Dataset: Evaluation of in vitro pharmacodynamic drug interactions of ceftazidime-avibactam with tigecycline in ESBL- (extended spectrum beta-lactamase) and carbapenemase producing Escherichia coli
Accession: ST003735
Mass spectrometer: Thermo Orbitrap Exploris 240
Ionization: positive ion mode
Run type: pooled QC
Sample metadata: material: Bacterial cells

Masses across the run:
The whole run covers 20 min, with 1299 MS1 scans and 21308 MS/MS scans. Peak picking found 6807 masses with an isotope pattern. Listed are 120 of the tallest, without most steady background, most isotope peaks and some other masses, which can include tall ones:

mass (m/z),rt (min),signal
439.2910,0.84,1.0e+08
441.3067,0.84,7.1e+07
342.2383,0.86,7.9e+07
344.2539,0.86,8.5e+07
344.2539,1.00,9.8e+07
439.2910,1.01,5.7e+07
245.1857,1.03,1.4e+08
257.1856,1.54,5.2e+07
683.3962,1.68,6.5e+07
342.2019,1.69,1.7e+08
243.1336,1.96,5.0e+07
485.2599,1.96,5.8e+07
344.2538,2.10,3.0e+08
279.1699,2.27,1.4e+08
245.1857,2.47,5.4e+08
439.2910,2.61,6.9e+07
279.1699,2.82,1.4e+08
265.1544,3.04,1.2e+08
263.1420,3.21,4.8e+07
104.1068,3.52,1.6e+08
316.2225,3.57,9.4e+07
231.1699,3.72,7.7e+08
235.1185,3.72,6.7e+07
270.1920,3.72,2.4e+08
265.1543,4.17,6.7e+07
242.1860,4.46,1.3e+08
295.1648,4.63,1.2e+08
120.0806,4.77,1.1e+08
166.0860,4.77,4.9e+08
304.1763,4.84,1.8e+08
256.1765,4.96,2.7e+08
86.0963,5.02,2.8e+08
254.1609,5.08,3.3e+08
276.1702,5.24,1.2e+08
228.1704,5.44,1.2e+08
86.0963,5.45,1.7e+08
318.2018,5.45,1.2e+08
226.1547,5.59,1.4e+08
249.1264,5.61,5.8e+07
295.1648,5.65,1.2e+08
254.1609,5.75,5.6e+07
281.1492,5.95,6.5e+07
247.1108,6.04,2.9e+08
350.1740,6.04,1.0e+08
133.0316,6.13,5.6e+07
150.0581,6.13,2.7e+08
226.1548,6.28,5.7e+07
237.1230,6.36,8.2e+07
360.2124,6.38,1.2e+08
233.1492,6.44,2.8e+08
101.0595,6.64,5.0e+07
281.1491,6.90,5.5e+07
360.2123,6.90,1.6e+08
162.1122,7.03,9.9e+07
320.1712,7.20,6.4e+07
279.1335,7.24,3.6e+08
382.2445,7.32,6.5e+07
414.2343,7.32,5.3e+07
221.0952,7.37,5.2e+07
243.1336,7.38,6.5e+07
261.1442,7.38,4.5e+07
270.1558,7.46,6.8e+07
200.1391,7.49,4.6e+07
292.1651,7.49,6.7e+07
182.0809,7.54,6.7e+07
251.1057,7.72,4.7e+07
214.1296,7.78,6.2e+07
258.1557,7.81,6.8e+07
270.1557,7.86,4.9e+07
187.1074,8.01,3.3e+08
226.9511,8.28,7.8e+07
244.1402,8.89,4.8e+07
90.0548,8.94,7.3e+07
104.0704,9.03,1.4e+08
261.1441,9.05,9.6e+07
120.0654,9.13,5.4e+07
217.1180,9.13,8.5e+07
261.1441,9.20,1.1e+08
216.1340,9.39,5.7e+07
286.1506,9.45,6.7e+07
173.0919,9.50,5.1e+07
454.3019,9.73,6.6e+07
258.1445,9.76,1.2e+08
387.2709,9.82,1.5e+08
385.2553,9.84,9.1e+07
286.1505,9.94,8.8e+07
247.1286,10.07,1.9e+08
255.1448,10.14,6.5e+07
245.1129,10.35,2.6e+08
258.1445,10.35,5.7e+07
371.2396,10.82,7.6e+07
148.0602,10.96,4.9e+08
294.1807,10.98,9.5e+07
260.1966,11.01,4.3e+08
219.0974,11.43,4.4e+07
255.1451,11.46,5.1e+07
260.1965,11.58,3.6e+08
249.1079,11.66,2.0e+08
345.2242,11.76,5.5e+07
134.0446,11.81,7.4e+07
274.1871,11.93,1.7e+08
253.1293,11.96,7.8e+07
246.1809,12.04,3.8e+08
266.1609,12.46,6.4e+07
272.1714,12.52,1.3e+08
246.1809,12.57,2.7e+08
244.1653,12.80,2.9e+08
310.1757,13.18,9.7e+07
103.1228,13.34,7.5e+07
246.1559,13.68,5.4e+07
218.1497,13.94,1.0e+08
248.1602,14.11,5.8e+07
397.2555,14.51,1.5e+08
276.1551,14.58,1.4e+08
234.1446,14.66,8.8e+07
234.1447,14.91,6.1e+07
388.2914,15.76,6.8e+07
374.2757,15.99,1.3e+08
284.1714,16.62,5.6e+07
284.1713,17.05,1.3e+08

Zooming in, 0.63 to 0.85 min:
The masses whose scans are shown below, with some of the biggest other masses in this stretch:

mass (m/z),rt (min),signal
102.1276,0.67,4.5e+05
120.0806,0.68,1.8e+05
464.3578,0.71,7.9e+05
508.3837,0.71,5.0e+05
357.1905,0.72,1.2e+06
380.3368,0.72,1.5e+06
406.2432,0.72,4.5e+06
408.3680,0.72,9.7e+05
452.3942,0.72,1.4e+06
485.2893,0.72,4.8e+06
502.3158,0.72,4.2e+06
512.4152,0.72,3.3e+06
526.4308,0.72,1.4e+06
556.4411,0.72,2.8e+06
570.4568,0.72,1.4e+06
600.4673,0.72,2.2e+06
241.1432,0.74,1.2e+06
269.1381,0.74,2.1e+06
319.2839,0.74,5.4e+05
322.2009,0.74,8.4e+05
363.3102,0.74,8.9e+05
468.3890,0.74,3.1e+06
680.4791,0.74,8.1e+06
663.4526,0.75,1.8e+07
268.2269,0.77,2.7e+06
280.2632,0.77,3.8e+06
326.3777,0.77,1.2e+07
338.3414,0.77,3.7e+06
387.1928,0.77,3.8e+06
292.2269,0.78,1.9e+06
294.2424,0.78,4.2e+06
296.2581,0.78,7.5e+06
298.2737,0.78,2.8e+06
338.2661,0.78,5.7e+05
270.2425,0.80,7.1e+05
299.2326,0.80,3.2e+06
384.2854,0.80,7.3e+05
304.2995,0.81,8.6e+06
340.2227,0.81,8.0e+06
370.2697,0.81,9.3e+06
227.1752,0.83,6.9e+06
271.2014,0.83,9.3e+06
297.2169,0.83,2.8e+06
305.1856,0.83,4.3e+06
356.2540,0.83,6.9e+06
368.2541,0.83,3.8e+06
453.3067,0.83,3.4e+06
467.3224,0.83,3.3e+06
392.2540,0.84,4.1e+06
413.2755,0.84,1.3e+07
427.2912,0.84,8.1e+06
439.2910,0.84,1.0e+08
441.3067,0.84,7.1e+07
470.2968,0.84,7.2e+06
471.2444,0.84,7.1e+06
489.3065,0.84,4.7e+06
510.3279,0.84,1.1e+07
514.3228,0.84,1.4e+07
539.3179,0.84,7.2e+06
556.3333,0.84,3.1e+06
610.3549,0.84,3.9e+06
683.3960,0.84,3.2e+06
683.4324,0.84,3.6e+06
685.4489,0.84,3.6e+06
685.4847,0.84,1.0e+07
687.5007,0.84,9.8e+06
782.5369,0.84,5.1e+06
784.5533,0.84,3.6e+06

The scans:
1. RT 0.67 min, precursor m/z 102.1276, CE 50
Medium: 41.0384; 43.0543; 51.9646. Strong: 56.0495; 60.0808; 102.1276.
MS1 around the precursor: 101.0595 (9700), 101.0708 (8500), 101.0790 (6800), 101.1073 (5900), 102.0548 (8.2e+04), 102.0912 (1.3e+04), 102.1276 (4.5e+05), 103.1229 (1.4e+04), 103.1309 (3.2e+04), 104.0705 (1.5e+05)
Composition C6H16N+; not identified further. (p = 1.00). Class: Organonitrogen compounds.
Assigned peaks: m/z 41.0384 C3H5+; m/z 43.0543 C3H7+ (loss of C3H9N); m/z 60.0808 C3H10N+ (loss of C3H6); m/z 102.1276 precursor

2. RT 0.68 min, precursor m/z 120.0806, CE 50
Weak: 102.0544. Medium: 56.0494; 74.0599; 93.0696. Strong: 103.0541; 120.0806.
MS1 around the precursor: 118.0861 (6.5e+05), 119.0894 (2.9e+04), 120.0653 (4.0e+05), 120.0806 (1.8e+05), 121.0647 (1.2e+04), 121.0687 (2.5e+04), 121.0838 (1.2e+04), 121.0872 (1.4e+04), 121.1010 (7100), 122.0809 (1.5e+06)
Composition C8H10N+; not identified further. (p = 1.00).
Assigned peaks: m/z 56.0494 C3H6N+ (loss of C5H4); m/z 93.0696 C7H9+ (loss of HCN); m/z 103.0541 C8H7+ (loss of NH3); m/z 120.0806 precursor

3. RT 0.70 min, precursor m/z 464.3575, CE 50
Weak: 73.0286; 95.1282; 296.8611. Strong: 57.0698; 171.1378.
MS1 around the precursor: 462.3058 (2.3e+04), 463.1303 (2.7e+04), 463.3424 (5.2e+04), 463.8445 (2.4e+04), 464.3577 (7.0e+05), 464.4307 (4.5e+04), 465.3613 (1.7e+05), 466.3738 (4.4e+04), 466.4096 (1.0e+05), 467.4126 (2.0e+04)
[M+NH4]+ of C24H46O7: Tetraethylene glycol di(2-ethylhexanoate), CCCCC(CC)C(=O)OCCOCCOCCOCCOC(=O)C(CC)CCCC. (p = 0.91). Class: Fatty Acyls.
Ranked candidates for C24H46O7 [M+NH4]+: Tetraethylene glycol di(2-ethylhexanoate), CCCCC(CC)C(=O)OCCOCCOCCOCCOC(=O)C(CC)CCCC (91%); none of these (9%)
Assigned peaks: m/z 57.0698 C4H9+ (piece *CCCC); m/z 73.0286 C3H5O2+; m/z 171.1378 C10H19O2+ (piece *CCOC(=O)C(CC)CCCC)

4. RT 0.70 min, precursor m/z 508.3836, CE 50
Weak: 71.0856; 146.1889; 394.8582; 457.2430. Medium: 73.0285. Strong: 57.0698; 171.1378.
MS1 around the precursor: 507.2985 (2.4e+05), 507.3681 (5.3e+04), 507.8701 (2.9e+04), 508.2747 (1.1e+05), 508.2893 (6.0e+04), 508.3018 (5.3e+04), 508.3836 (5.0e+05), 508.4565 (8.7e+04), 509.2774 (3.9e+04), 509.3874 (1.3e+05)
C26H54NO8+; most likely C26H50O8 as [M+NH4]+. No structure assigned. (p = 0.97).
Ranked candidates for C26H50O8 [M+NH4]+: CCCCC(CC)C(=O)OCCOCCOCCOCCOCCOC(=O)C(CC)CCCC (46%); CCCCCCCC(=O)OCCOCCOCCOCCOCCOC(=O)C(CC)CCCC (3%); none of these (51%)
Assigned peaks: m/z 57.0698 C4H9+; m/z 71.0856 C5H11+; m/z 73.0285 C3H5O2+; m/z 171.1378 C10H19O2+

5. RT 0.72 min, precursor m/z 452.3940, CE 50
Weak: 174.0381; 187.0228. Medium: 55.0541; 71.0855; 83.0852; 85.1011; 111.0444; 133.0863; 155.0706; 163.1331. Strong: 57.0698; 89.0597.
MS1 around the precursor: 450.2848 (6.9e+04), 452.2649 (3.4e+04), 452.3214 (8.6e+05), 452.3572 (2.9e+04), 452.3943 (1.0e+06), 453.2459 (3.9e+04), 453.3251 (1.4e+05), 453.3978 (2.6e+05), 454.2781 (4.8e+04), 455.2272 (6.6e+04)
C24H54NO6+; most likely C24H50O6 as [M+NH4]+. No structure assigned. (p = 0.95). Class: Organooxygen compounds.
Ranked candidates for C24H50O6 [M+NH4]+: CCCCCCCCCCCCCCOCCOCCOCCOCCOCCO (46%); none of these (54%)
Assigned peaks: m/z 55.0541 C4H7+; m/z 57.0698 C4H9+; m/z 71.0855 C5H11+; m/z 83.0852 C6H11+; m/z 85.1011 C6H13+; m/z 111.0444 C6H7O2+; m/z 155.0706 C8H11O3+; m/z 163.1331 C8H19O3+

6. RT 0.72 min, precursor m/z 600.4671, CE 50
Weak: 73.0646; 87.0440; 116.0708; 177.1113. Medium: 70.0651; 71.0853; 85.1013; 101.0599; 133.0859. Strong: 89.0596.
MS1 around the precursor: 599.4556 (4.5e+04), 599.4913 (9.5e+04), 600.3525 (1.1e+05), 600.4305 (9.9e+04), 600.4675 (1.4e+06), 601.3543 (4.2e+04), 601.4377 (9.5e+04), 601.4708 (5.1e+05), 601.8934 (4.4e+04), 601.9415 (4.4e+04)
Composition C30H66NO10+; not identified further. (p = 1.00). Class: Organooxygen compounds.
Assigned peaks: m/z 71.0853 C5H11+; m/z 73.0646 C4H9O+; m/z 85.1013 C6H13+; m/z 87.0440 C4H7O2+; m/z 89.0596 C4H9O2+; m/z 101.0599 C5H9O2+; m/z 133.0859 C6H13O3+; m/z 177.1113 C8H17O4+

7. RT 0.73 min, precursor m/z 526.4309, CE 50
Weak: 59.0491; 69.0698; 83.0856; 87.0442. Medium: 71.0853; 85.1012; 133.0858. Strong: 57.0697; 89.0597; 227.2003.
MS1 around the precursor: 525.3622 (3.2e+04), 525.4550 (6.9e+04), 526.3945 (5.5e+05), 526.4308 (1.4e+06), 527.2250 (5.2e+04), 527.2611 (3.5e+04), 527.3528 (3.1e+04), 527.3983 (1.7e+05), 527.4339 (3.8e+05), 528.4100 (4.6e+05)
C27H60NO8+; most likely C27H56O8 as [M+NH4]+. No structure assigned. (p = 0.95). Class: Organooxygen compounds.
Ranked candidates for C27H56O8 [M+NH4]+: CCCCCCCCCCCCCOCCOCCOCCOCCOCCOCCOCCO (45%); CC(C)CCCCCCCCCCOCCOCCOCCOCCOCCOCCOCCO (8%); CCCCCCCCCCCOCCOCCOCCOCCOCCOCCOCCOCC (in silico) (4%); CCCCCCCCCCCCOCC(C)OCCOCCOCCOCCOCCOCCO (3%); none of these (40%)
Assigned peaks: m/z 57.0697 C4H9+; m/z 59.0491 C3H7O+; m/z 69.0698 C5H9+; m/z 71.0853 C5H11+; m/z 83.0856 C6H11+; m/z 85.1012 C6H13+; m/z 87.0442 C4H7O2+; m/z 227.2003 C14H27O2+

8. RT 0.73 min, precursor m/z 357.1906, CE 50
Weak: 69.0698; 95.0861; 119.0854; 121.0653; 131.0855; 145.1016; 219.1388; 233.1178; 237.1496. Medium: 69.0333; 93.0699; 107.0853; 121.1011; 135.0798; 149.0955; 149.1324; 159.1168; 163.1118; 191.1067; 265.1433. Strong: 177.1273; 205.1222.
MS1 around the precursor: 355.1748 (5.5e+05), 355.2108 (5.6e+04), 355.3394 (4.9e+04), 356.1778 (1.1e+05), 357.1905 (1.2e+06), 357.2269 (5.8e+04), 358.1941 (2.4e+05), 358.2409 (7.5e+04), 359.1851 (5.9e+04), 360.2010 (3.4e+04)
C18H29O7+; most likely C18H28O7 as [M+H]+. No structure assigned. (p = 0.94).
Assigned peaks: m/z 69.0333 C4H5O+; m/z 69.0698 C5H9+; m/z 93.0699 C7H9+; m/z 95.0861 C7H11+; m/z 107.0853 C8H11+; m/z 119.0854 C9H11+; m/z 121.0653 C8H9O+; m/z 121.1011 C9H13+; m/z 131.0855 C10H11+; m/z 135.0798 C9H11O+; m/z 145.1016 C11H13+; m/z 149.0955 C10H13O+; m/z 149.1324 C11H17+; m/z 159.1168 C12H15+; m/z 163.1118 C11H15O+; m/z 177.1273 C12H17O+; m/z 191.1067 C12H15O2+; m/z 205.1222 C13H17O2+; m/z 265.1433 C15H21O4+ (loss of C3H8O3)

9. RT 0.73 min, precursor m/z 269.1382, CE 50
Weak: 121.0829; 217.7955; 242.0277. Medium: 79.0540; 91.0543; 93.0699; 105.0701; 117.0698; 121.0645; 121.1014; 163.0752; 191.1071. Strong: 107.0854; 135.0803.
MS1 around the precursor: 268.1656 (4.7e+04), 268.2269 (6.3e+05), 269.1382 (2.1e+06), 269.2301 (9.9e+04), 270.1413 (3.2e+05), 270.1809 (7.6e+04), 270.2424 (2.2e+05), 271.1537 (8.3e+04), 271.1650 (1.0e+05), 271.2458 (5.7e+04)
C14H21O5+; most likely C14H20O5 as [M+H]+. No structure assigned. (p = 0.86).
Assigned peaks: m/z 79.0540 C6H7+; m/z 91.0543 C7H7+; m/z 93.0699 C7H9+; m/z 105.0701 C8H9+; m/z 107.0854 C8H11+; m/z 117.0698 C9H9+; m/z 121.0645 C8H9O+; m/z 121.1014 C9H13+; m/z 135.0803 C9H11O+; m/z 163.0752 C10H11O2+; m/z 191.1071 C12H15O2+ (loss of C2H6O3)

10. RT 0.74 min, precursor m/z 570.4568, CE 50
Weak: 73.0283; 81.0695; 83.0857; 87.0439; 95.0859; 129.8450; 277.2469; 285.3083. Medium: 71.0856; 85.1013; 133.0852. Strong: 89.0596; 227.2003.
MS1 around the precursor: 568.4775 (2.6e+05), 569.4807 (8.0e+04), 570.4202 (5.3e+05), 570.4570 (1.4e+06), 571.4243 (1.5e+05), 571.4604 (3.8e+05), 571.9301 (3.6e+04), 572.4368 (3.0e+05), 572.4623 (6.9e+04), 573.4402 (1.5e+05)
C29H64NO9+; most likely C29H60O9 as [M+NH4]+. No structure assigned. (p = 0.92).
Ranked candidates for C29H60O9 [M+NH4]+: CCCCCCCCCCCCCOCCOCCOCCOCCOCCOCCOCCOCCO (26%); CC(C)CCCCCCCCCCOCCOCCOCCOCCOCCOCCOCCOCCO (6%); CCCCCCCCCCOCCOCCOCCOCCOCCOCCOCCOCCOC(C)C (5%); CCCCCCCCCCCOCCOCCOCCOCCOCCOCCOCCOCCOCC (in silico) (3%); none of these (60%)
Assigned peaks: m/z 71.0856 C5H11+; m/z 73.0283 C3H5O2+; m/z 81.0695 C6H9+; m/z 83.0857 C6H11+; m/z 85.1013 C6H13+; m/z 87.0439 C4H7O2+; m/z 89.0596 C4H9O2+; m/z 95.0859 C7H11+; m/z 133.0852 C6H13O3+; m/z 227.2003 C14H27O2+

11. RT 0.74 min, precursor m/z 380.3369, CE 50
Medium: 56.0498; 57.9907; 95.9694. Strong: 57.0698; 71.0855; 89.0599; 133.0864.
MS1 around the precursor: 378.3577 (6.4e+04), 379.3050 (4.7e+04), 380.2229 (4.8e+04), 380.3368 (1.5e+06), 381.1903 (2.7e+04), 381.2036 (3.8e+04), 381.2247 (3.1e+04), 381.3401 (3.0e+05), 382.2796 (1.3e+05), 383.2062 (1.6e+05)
Composition C20H46NO5+; not identified further. (p = 0.99). Class: Organooxygen compounds.
Assigned peaks: m/z 57.0698 C4H9+; m/z 71.0855 C5H11+

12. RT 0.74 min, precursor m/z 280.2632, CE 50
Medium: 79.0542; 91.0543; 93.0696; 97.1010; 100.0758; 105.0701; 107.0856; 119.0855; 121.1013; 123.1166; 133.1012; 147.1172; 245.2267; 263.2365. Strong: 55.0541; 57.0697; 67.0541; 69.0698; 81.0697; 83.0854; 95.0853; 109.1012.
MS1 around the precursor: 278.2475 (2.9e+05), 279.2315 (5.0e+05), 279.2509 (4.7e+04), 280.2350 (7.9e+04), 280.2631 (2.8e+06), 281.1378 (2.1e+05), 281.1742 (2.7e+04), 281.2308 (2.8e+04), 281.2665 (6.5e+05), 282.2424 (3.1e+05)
Composition C18H34NO+; not identified further. (p = 1.00). Class: Fatty Acyls.
Assigned peaks: m/z 55.0541 C4H7+; m/z 57.0697 C4H9+; m/z 67.0541 C5H7+; m/z 69.0698 C5H9+; m/z 79.0542 C6H7+; m/z 81.0697 C6H9+; m/z 83.0854 C6H11+; m/z 91.0543 C7H7+; m/z 93.0696 C7H9+; m/z 95.0853 C7H11+; m/z 97.1010 C7H13+; m/z 100.0758 C5H10NO+; m/z 105.0701 C8H9+; m/z 107.0856 C8H11+; m/z 109.1012 C8H13+; m/z 119.0855 C9H11+; m/z 121.1013 C9H13+; m/z 123.1166 C9H15+; m/z 133.1012 C10H13+; m/z 147.1172 C11H15+; m/z 245.2267 C18H29+ (loss of H2O + NH3); m/z 263.2365 C18H31O+ (loss of NH3)

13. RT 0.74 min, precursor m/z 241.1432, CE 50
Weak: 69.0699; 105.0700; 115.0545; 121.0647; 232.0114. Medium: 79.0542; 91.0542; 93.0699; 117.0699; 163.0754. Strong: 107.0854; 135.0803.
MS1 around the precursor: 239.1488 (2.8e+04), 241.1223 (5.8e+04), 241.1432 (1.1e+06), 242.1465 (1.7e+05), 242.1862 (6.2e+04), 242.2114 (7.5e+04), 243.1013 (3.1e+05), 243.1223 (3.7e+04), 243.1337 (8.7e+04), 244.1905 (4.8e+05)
C13H21O4+; most likely C13H20O4 as [M+H]+. No structure assigned. (p = 0.96).
Ranked candidates for C13H20O4 [M+H]+: CCOC(=O)C(C)=CC1C(C(=O)OC)C1(C)C (12%); 1-O-ethyl 9-O-methyl (2E,7E)-2-methylnona-2,7-dienedioate, CCOC(=O)C(C)=CCCCC=CC(=O)OC (6%); CCOC(=O)C1C(C=C(C)C(=O)OC)C1(C)C (5%); CCOC(=O)C(C)=CC=CCC(C)C(=O)OC (4%); none of these (73%)
Assigned peaks: m/z 69.0699 C5H9+; m/z 79.0542 C6H7+; m/z 91.0542 C7H7+; m/z 93.0699 C7H9+; m/z 105.0700 C8H9+; m/z 107.0854 C8H11+; m/z 115.0545 C9H7+; m/z 117.0699 C9H9+; m/z 121.0647 C8H9O+; m/z 135.0803 C9H11O+; m/z 163.0754 C10H11O2+

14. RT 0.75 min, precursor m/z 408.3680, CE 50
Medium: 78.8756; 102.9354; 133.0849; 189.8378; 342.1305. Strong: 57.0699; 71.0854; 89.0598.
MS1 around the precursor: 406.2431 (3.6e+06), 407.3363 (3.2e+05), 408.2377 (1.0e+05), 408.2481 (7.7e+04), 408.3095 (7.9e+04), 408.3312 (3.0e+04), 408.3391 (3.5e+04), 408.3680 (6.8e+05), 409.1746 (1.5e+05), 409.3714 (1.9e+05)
Tentatively 2-[2-[2-(2-tetradecoxyethoxy)ethoxy]ethoxy]ethanol, CCCCCCCCCCCCCCOCCOCCOCCOCCO or a related isomer (C22H46O5, [M+NH4]+). (p = 0.52). Class: Organooxygen compounds.
Assigned peaks: m/z 57.0699 C4H9+; m/z 71.0854 C5H11+

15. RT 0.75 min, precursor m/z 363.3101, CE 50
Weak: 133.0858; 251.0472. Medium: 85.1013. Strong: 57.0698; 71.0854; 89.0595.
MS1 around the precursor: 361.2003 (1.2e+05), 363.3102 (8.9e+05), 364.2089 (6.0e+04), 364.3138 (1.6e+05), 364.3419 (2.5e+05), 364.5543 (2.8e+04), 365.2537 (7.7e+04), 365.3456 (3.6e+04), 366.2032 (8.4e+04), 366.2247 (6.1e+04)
[M+H]+ of C20H42O5; probably 3,6,9,12-Tetraoxatetracosan-1-ol, CCCCCCCCCCCCOCCOCCOCCOCCO or a near isomer. (p = 0.89). Class: Organooxygen compounds.
Assigned peaks: m/z 57.0698 C4H9+; m/z 71.0854 C5H11+; m/z 85.1013 C6H13+

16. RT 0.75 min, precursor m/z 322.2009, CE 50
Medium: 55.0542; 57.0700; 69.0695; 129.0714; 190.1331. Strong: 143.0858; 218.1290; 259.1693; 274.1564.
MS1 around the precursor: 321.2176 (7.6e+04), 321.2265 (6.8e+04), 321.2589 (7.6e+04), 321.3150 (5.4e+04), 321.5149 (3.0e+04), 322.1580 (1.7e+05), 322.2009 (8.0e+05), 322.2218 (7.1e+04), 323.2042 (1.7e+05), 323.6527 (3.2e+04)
C18H28NO4+; most likely C18H24O4 as [M+NH4]+. No structure assigned. A better scan would help confirm this. (p = 0.87).
Assigned peaks: m/z 55.0542 C4H7+; m/z 57.0700 C4H9+; m/z 69.0695 C5H9+; m/z 143.0858 C11H11+; m/z 218.1290 C14H18O2+•; m/z 259.1693 C17H23O2+ (loss of CH5NO2); m/z 274.1564 C17H22O3+•

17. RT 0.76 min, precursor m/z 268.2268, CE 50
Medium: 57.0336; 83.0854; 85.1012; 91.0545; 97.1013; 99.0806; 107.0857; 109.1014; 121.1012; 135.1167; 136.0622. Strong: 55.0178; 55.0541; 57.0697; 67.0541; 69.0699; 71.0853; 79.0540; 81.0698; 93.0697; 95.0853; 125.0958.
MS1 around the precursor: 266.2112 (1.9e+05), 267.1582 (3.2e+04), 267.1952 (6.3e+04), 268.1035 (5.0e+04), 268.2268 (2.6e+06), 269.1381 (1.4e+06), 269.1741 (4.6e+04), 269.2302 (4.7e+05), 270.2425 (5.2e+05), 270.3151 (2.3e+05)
Composition C16H30NO2+; not identified further. (p = 0.98).
Assigned peaks: m/z 55.0178 C3H3O+; m/z 55.0541 C4H7+; m/z 57.0336 C3H5O+; m/z 57.0697 C4H9+; m/z 67.0541 C5H7+; m/z 69.0699 C5H9+; m/z 71.0853 C5H11+; m/z 79.0540 C6H7+; m/z 81.0698 C6H9+; m/z 83.0854 C6H11+; m/z 85.1012 C6H13+; m/z 91.0545 C7H7+; m/z 93.0697 C7H9+; m/z 95.0853 C7H11+; m/z 97.1013 C7H13+; m/z 99.0806 C6H11O+; m/z 107.0857 C8H11+; m/z 109.1014 C8H13+; m/z 121.1012 C9H13+; m/z 125.0958 C8H13O+; m/z 135.1167 C10H15+

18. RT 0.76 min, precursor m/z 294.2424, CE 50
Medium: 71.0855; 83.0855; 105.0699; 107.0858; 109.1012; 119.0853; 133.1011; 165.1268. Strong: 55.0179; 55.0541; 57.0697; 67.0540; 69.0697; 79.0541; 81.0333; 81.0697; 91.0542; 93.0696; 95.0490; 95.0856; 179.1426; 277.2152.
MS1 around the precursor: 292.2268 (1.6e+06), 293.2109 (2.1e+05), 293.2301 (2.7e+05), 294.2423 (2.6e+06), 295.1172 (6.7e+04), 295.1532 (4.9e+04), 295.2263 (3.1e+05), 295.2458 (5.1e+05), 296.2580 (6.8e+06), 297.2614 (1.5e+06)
Composition C18H32NO2+; not identified further. (p = 0.99).
Assigned peaks: m/z 55.0179 C3H3O+; m/z 55.0541 C4H7+; m/z 57.0697 C4H9+; m/z 67.0540 C5H7+; m/z 69.0697 C5H9+; m/z 71.0855 C5H11+; m/z 79.0541 C6H7+; m/z 81.0333 C5H5O+; m/z 81.0697 C6H9+; m/z 83.0855 C6H11+; m/z 91.0542 C7H7+; m/z 93.0696 C7H9+; m/z 95.0490 C6H7O+; m/z 95.0856 C7H11+; m/z 105.0699 C8H9+; m/z 107.0858 C8H11+; m/z 109.1012 C8H13+; m/z 119.0853 C9H11+; m/z 133.1011 C10H13+; m/z 165.1268 C11H17O+; m/z 179.1426 C12H19O+; m/z 277.2152 C18H29O2+ (loss of NH3)

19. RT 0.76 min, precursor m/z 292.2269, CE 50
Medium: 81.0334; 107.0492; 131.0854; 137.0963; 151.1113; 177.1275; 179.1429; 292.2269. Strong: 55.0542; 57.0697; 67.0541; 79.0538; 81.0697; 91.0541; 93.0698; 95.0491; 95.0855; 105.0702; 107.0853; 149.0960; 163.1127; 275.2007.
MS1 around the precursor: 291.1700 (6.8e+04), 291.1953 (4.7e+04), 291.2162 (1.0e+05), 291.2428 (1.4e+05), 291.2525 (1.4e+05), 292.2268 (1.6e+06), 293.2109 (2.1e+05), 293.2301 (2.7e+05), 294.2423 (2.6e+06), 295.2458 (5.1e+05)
Composition C18H30NO2+; not identified further. (p = 0.95).
Assigned peaks: m/z 55.0542 C4H7+; m/z 57.0697 C4H9+; m/z 67.0541 C5H7+; m/z 79.0538 C6H7+; m/z 81.0334 C5H5O+; m/z 81.0697 C6H9+; m/z 91.0541 C7H7+; m/z 93.0698 C7H9+; m/z 95.0491 C6H7O+; m/z 95.0855 C7H11+; m/z 105.0702 C8H9+; m/z 107.0492 C7H7O+; m/z 107.0853 C8H11+; m/z 131.0854 C10H11+; m/z 137.0963 C9H13O+; m/z 149.0960 C10H13O+; m/z 151.1113 C10H15O+; m/z 177.1275 C12H17O+; m/z 179.1429 C12H19O+; m/z 275.2007 C18H27O2+ (loss of NH3); m/z 292.2269 precursor

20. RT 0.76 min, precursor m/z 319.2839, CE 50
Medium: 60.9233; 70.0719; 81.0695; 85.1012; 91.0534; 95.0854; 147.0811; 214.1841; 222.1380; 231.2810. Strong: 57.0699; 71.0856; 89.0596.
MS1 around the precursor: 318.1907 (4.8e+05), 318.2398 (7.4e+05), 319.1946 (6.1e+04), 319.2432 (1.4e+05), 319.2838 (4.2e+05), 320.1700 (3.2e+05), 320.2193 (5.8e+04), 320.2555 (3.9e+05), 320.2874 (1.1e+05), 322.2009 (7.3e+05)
C18H39O4+; most likely C18H38O4 as [M+H]+. No structure assigned. (p = 0.94).
Ranked candidates for C18H38O4 [M+H]+: Triethylene Glycol Monododecyl Ether, CCCCCCCCCCCCOCCOCCOCCO (18%); none of these (82%)
Assigned peaks: m/z 57.0699 C4H9+; m/z 71.0856 C5H11+; m/z 81.0695 C6H9+; m/z 85.1012 C6H13+; m/z 91.0534 C7H7+; m/z 95.0854 C7H11+

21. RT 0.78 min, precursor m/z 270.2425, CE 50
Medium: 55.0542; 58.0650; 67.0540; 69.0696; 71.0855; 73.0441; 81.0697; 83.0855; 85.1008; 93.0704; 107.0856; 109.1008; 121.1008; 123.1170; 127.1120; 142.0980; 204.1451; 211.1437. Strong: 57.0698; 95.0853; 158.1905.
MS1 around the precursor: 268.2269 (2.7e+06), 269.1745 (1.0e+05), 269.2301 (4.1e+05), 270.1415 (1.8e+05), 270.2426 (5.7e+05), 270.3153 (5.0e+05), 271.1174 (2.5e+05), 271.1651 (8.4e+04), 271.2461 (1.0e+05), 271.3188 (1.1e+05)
Composition C16H32NO2+; not identified further. (p = 0.98).
Assigned peaks: m/z 55.0542 C4H7+; m/z 57.0698 C4H9+; m/z 58.0650 C3H8N+; m/z 67.0540 C5H7+; m/z 69.0696 C5H9+; m/z 71.0855 C5H11+; m/z 81.0697 C6H9+; m/z 83.0855 C6H11+; m/z 85.1008 C6H13+; m/z 93.0704 C7H9+; m/z 95.0853 C7H11+; m/z 107.0856 C8H11+; m/z 109.1008 C8H13+; m/z 121.1008 C9H13+; m/z 123.1170 C9H15+; m/z 127.1120 C8H15O+; m/z 158.1905 C10H24N+

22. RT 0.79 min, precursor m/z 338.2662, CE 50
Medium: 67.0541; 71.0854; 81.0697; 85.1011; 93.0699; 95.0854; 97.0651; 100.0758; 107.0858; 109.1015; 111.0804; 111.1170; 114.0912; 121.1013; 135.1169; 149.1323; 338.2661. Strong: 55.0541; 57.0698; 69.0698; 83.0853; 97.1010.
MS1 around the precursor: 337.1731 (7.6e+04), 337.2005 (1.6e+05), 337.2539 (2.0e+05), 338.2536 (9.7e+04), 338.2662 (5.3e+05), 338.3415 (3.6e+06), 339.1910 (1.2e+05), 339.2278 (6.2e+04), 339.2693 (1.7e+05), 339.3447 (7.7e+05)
Composition C18H37NNaO3+; not identified further. This ion alone may not settle the call. (p = 0.98).
Assigned peaks: m/z 55.0541 C4H7+; m/z 57.0698 C4H9+; m/z 67.0541 C5H7+; m/z 69.0698 C5H9+; m/z 71.0854 C5H11+; m/z 81.0697 C6H9+; m/z 83.0853 C6H11+; m/z 85.1011 C6H13+; m/z 93.0699 C7H9+; m/z 95.0854 C7H11+; m/z 97.0651 C6H9O+; m/z 97.1010 C7H13+; m/z 100.0758 C5H10NO+; m/z 107.0858 C8H11+; m/z 109.1015 C8H13+; m/z 111.0804 C7H11O+; m/z 111.1170 C8H15+; m/z 114.0912 C6H12NO+; m/z 121.1013 C9H13+; m/z 135.1169 C10H15+; m/z 149.1323 C11H17+; m/z 338.2661 precursor

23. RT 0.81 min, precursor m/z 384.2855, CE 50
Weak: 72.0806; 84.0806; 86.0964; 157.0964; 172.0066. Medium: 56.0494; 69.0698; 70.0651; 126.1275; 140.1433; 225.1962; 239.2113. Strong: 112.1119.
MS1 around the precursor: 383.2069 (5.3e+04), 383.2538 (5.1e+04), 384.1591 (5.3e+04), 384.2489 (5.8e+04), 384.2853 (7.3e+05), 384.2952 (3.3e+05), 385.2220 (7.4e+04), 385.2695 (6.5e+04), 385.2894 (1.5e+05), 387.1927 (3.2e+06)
C20H38N3O4+; most likely C20H37N3O4 as [M+H]+. No structure assigned. (p = 0.77). Class: Carboxylic acids and derivatives.
Assigned peaks: m/z 56.0494 C3H6N+; m/z 69.0698 C5H9+; m/z 70.0651 C4H8N+; m/z 72.0806 C4H10N+; m/z 84.0806 C5H10N+; m/z 86.0964 C5H12N+; m/z 112.1119 C7H14N+; m/z 126.1275 C8H16N+; m/z 140.1433 C9H18N+; m/z 157.0964 C7H13N2O2+; m/z 225.1962 C13H25N2O+; m/z 239.2113 C14H27N2O+

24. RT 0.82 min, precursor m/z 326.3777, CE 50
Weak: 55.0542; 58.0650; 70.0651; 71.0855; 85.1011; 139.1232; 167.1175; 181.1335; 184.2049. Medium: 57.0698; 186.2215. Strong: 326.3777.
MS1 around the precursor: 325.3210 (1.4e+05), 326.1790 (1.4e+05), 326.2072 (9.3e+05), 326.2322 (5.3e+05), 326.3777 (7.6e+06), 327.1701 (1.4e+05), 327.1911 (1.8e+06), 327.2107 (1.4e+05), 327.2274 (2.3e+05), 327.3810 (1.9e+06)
Didecyl-dimethylammonium, CCCCCCCCCC[N+](C)(C)CCCCCCCCCC or a close isomer (C22H48N, [M]+). (p = 0.95). Class: Organonitrogen compounds.
Assigned peaks: m/z 55.0542 C4H7+; m/z 57.0698 C4H9+; m/z 58.0650 C3H8N+; m/z 71.0855 C5H11+; m/z 85.1011 C6H13+; m/z 184.2049 C12H26N+; m/z 186.2215 C12H28N+; m/z 326.3777 precursor

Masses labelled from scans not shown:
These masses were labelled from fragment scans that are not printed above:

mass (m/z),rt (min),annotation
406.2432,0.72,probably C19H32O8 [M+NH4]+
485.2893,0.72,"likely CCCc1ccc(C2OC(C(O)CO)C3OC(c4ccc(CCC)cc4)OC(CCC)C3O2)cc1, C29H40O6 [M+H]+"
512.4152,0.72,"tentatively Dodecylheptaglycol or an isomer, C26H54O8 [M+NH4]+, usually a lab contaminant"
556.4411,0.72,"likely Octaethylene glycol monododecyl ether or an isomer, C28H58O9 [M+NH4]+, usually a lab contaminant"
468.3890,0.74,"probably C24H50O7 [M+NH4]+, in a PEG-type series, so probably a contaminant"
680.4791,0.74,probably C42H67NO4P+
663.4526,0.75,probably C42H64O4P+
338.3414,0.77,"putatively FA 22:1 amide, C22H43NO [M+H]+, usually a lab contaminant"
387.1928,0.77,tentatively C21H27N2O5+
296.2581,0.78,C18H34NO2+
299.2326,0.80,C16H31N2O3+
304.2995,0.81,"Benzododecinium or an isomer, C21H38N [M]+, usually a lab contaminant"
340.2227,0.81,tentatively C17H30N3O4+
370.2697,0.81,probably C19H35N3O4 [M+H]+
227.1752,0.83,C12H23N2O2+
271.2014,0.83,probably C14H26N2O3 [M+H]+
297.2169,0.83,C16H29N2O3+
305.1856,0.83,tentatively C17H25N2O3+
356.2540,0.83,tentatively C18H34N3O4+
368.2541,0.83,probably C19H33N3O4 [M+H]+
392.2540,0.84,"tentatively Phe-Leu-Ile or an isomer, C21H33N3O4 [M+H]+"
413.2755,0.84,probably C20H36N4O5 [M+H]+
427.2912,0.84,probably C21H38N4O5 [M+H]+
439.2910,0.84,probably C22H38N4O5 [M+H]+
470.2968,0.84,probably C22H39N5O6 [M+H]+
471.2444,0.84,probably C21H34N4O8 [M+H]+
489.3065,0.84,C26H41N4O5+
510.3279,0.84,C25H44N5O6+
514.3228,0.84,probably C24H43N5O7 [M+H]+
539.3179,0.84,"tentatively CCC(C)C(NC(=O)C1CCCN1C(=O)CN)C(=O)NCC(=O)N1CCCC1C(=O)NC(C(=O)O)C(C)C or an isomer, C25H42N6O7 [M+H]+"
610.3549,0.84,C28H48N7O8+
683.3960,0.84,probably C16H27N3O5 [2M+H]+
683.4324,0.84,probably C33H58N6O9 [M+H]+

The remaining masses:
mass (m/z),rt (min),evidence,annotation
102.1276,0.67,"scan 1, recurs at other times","C6H16N+ (perhaps background, or a peak's tail)"
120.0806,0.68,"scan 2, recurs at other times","C8H10N+ (perhaps background, or a peak's tail)"
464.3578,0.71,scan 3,"Tetraethylene glycol di(2-ethylhexanoate), C24H46O7 [M+NH4]+, usually a lab contaminant"
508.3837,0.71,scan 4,probably C26H50O8 [M+NH4]+
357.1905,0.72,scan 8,probably C18H28O7 [M+H]+
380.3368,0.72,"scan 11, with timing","probably [M+NH4]+ of the molecule that gives 363.3102 (likely 3,6,9,12-Tetraoxatetracosan-1-ol or an isomer), usually a lab contaminant"
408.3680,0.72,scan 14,"tentatively 2-[2-[2-(2-tetradecoxyethoxy)ethoxy]ethoxy]ethanol or an isomer, C22H46O5 [M+NH4]+, usually a lab contaminant"
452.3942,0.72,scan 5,probably C24H50O6 [M+NH4]+
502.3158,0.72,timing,probably [M+NH4]+ of the molecule that gives 485.2893 (C29H40O6)
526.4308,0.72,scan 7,probably C27H56O8 [M+NH4]+
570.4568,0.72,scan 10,probably C29H60O9 [M+NH4]+
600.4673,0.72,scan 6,"C30H66NO10+, in a PEG-type series, so probably a contaminant"
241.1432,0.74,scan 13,probably C13H20O4 [M+H]+
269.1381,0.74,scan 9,probably C14H20O5 [M+H]+
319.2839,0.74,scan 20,probably C18H38O4 [M+H]+
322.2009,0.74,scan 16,probably C18H24O4 [M+NH4]+
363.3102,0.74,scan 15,"likely 3,6,9,12-Tetraoxatetracosan-1-ol or an isomer, C20H42O5 [M+H]+, usually a lab contaminant"
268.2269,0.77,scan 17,C16H30NO2+
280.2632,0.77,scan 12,C18H34NO+
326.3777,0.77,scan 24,"Didecyl-dimethylammonium or an isomer, C22H48N [M]+, usually a lab contaminant"
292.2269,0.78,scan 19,C18H30NO2+
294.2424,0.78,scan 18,C18H32NO2+
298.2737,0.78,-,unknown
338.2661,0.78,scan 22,probably C18H37NNaO3+
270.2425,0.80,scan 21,C16H32NO2+
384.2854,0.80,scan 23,probably C20H37N3O4 [M+H]+
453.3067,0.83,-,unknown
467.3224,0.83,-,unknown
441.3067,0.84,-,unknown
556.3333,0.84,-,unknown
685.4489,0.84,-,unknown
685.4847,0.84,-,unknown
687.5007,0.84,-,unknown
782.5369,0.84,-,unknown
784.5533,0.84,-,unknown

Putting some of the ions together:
- At 0.72 min, 2 masses probably come from one molecule, likely CCCc1ccc(C2OC(C(O)CO)C3OC(c4ccc(CCC)cc4)OC(CCC)C3O2)cc1 (C29H40O6): 485.2893 [M+H]+ and 502.3158 [M+NH4]+.
- At 0.74 min, 2 masses probably come from one molecule, likely 3,6,9,12-Tetraoxatetracosan-1-ol or an isomer (C20H42O5), usually a lab contaminant: 363.3102 [M+H]+ and 380.3368 [M+NH4]+.